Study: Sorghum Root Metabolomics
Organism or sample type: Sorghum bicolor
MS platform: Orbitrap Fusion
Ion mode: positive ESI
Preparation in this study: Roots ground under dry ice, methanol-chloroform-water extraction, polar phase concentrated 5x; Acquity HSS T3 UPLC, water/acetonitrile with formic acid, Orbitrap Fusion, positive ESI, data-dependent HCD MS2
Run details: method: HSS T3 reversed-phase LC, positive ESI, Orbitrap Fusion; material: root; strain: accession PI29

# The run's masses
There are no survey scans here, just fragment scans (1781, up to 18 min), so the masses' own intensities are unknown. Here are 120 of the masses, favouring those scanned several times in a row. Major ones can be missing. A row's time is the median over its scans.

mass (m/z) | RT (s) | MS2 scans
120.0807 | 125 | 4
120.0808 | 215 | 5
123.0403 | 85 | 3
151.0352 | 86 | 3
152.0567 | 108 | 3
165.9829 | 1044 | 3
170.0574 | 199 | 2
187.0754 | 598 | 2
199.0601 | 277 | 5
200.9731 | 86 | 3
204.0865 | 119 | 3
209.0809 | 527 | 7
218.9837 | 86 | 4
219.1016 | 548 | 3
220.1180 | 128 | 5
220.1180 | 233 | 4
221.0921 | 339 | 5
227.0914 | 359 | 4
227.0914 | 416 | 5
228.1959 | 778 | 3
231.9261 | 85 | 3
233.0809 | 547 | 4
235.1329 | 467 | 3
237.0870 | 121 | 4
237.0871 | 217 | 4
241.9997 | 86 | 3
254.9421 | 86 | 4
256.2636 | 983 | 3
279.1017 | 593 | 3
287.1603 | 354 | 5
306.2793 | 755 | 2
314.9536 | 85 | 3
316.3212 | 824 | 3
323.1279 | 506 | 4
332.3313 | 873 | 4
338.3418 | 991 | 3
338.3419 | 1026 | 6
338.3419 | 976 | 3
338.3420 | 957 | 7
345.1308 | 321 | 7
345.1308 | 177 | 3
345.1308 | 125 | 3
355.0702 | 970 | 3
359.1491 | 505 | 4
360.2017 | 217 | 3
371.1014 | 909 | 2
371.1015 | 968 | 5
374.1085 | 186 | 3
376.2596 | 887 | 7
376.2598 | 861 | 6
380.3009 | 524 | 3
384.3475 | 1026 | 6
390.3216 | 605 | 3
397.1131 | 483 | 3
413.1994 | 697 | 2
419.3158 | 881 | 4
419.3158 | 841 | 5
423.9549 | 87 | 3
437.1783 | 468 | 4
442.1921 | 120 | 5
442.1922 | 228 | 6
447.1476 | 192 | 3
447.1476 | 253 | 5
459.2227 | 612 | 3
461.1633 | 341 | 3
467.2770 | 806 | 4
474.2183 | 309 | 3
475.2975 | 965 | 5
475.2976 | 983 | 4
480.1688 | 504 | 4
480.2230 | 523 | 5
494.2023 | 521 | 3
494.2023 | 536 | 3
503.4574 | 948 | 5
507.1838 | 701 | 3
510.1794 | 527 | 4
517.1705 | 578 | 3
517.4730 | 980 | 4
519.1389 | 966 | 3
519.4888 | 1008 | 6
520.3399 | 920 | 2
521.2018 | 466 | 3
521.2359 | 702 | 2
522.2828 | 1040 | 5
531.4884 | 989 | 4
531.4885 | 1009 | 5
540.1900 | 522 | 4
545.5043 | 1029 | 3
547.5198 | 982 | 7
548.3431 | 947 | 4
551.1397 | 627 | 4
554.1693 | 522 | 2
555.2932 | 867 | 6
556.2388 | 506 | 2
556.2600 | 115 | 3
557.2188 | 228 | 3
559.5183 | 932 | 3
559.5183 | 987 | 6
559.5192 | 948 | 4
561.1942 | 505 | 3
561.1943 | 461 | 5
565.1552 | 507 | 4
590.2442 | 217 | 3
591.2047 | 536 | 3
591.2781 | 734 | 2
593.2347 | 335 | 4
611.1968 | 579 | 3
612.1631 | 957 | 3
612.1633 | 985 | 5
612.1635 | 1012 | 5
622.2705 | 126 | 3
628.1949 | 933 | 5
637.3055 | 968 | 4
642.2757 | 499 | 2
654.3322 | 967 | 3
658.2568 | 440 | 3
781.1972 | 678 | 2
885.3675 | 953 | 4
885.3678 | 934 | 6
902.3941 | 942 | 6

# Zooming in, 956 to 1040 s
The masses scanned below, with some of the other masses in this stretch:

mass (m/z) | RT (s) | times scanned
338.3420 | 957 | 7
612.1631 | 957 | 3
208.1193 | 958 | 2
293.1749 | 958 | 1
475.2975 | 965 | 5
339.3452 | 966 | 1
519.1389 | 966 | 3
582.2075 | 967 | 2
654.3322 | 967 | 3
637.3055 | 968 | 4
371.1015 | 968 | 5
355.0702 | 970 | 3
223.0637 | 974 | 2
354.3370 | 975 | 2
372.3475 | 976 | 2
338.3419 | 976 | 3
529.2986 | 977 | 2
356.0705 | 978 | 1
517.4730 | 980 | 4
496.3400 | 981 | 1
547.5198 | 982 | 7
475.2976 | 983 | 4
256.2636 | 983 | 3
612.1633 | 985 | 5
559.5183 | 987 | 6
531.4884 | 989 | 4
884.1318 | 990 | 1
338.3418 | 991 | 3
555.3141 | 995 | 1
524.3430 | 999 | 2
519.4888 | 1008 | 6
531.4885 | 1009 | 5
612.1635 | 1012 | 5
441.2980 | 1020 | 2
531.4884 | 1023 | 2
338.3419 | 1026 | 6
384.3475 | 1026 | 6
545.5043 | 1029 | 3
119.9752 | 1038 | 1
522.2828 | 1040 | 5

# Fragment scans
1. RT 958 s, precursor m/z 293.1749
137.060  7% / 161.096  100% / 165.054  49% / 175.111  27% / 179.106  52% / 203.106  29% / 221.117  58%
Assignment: Fragment formulas: 221.117 C13H17O3+, 203.106 C13H15O2+, 179.106 C11H15O2+, 175.111 C12H15O+, 165.054 C9H9O3+, 161.096 C11H13O+. Composition C17H25O4+; not identified further.

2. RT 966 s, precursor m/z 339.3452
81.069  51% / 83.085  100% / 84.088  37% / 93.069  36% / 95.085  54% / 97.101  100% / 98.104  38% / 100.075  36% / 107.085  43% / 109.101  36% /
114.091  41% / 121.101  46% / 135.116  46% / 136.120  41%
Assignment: A weak lead: FA 22:1 amide, C22H43NO, [M+H]+. The selected precursor is its M+1 isotope peak.

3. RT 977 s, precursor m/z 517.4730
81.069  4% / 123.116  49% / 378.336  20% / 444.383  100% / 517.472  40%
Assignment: Ion C33H61N2O2+; neutral C33H60N2O2, RDBE 5; structure open.

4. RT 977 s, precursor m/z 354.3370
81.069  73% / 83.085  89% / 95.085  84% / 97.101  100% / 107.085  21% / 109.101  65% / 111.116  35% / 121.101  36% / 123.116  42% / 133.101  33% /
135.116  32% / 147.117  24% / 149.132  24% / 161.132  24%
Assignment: Peaks explained: 97.101 C7H13+, 95.085 C7H11+, 83.085 C6H11+, 81.069 C6H9+. Composition C22H44NO2+; not identified further.

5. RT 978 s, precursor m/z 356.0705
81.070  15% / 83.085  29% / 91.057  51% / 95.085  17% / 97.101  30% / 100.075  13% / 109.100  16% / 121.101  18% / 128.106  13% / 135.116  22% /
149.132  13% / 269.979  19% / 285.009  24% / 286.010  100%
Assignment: Best ion formula, uncertain: C25H10NO2+. Possibly formed in the source. Much of the strong signal is not assigned to this ion.

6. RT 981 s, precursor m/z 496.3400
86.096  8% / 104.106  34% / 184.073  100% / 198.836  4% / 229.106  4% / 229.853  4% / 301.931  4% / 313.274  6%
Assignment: Assigned product ions: 184.073 C5H15NO4P+, 104.106 C5H14NO+, 86.096 C5H12N+. Level 3: LPC 16:0 | C24H50NO7P | [M+H]+.

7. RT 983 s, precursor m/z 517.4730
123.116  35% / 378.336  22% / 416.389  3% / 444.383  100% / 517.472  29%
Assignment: Best formula C33H60N2O2 as [M+H]+; not identified further.

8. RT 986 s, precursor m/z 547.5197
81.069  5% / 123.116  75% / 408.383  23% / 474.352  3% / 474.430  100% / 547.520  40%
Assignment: Fragment formulas: 474.430 C31H56NO2+, 123.116 C9H15+, 81.069 C6H9+. C35H67N2O2+; most likely C35H66N2O2 as [M+H]+. No structure assigned.
Structure candidates for C35H66N2O2 [M+H]+, most likely first:
  18% CCCCCCCCCCCCCCCCCCCCCCC1CC(=O)N(C2CC(C)(C)NC(C)(C)C2)C1=O (in silico)
  5% CCCCCCCCCCCCCCCCC(C)C(C)CC1C(=O)N(C2CC(C)(C)NC(C)(C)C2)C(=O)C1C
  4% CCCCCCCCCCCCCCCCCCC(C)CC1C(=O)N(C2CC(C)(C)NC(C)(C)C2)C(=O)C1C
  73% none of these

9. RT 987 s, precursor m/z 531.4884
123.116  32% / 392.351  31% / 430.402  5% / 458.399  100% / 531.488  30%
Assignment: Assigned product ions: 458.399 C30H52NO2+, 392.351 C25H46NO2+, 123.116 C9H15+. Best formula C34H62N2O2 as [M+H]+; not identified further.

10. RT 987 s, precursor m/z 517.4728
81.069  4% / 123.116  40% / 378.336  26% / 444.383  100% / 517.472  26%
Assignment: Assigned product ions: 444.383 C29H50NO2+, 123.116 C9H15+. Ion C33H61N2O2+; neutral C33H60N2O2, RDBE 5; structure open.

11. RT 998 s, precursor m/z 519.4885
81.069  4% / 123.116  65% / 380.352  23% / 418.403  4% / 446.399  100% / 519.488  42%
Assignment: Best ion formula, uncertain: C33H63N2O2+.

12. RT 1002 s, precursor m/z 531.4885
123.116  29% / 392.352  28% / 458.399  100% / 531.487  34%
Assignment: Peaks explained: 458.399 C30H52NO2+, 392.352 C25H46NO2+, 123.116 C9H15+. Level 4: C34H62N2O2 | [M+H]+.

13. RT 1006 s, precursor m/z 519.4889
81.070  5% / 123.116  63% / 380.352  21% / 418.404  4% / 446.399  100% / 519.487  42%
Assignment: Peaks explained: 446.399 C29H52NO2+, 380.352 C24H46NO2+, 123.116 C9H15+, 81.070 C6H9+. Best ion formula, uncertain: C33H63N2O2+.

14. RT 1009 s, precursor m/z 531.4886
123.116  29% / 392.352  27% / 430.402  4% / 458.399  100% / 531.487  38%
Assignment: Assigned ions: 458.399 C30H52NO2+, 392.352 C25H46NO2+, 123.116 C9H15+. C34H63N2O2+ fits the precursor's mass; [M+H]+ of C34H62N2O2. Structure not assigned.

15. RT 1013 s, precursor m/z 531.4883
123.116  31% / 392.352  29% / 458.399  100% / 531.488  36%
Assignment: Fragments: 458.399 C30H52NO2+, 123.116 C9H15+. Ion C34H63N2O2+; neutral C34H62N2O2, RDBE 5; structure open.

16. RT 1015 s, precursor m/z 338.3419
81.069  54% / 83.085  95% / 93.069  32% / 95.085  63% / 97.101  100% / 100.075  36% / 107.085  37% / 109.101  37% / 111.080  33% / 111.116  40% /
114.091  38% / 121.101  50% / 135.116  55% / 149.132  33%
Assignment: Fragments: 97.101 C7H13+, 83.085 C6H11+. Composition C22H44NO+; not identified further. Likely class: Fatty Acyls.

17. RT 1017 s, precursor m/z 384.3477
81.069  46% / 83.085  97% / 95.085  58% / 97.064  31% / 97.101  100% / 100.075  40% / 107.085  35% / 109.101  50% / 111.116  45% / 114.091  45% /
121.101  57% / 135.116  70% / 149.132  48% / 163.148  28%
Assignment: Fragment formulas: 135.116 C10H15+, 121.101 C9H13+, 109.101 C8H13+, 97.101 C7H13+, 95.085 C7H11+, 83.085 C6H11+. C23H46NO3+; most likely C23H45NO3 as [M+H]+. No structure assigned. Likely class: Fatty Acyls.
Structure candidates for C23H45NO3 [M+H]+, most likely first:
  13% 23-amino-23-oxotricosanoic acid, NC(=O)CCCCCCCCCCCCCCCCCCCCCC(=O)O
  87% none of these

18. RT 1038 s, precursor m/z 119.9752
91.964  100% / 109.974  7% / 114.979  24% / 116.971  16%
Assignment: Reads as inorganic or metal-containing ion.

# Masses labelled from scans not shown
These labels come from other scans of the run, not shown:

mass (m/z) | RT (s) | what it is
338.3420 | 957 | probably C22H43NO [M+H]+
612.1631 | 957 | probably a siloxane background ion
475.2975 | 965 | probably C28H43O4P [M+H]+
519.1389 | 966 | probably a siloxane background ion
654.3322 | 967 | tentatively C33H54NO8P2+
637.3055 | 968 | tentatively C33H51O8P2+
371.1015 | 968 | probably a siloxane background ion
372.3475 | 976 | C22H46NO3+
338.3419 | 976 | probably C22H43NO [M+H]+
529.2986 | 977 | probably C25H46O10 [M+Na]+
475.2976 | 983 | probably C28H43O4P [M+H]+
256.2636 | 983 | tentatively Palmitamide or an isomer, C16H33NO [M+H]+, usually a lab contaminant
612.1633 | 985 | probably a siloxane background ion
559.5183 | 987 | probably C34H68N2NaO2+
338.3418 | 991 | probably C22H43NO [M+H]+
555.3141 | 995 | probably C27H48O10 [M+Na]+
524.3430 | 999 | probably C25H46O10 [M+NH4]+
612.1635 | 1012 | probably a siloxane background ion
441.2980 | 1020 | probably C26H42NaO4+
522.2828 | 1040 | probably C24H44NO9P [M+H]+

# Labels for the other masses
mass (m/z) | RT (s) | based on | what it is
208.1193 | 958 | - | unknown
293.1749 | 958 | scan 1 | C17H25O4+
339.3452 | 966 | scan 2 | perhaps an isotope peak of C22H44NO+
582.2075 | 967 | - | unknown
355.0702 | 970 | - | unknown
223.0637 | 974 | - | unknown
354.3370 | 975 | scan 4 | C22H44NO2+
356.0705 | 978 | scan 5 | tentatively C25H10NO2+ (the spectrum may be mixed)
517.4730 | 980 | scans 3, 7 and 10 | probably C33H60N2O2 [M+H]+
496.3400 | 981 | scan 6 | LPC 16:0, C24H50NO7P [M+H]+
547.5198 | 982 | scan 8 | probably C35H66N2O2 [M+H]+
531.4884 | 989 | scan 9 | probably C34H62N2O2 [M+H]+
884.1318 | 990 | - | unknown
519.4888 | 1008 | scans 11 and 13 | tentatively C33H63N2O2+
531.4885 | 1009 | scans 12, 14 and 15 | probably C34H62N2O2 [M+H]+
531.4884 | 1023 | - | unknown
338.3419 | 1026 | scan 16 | C22H44NO+
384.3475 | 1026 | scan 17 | probably C23H45NO3 [M+H]+
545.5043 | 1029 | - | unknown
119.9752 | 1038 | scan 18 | probably an inorganic or metal-containing ion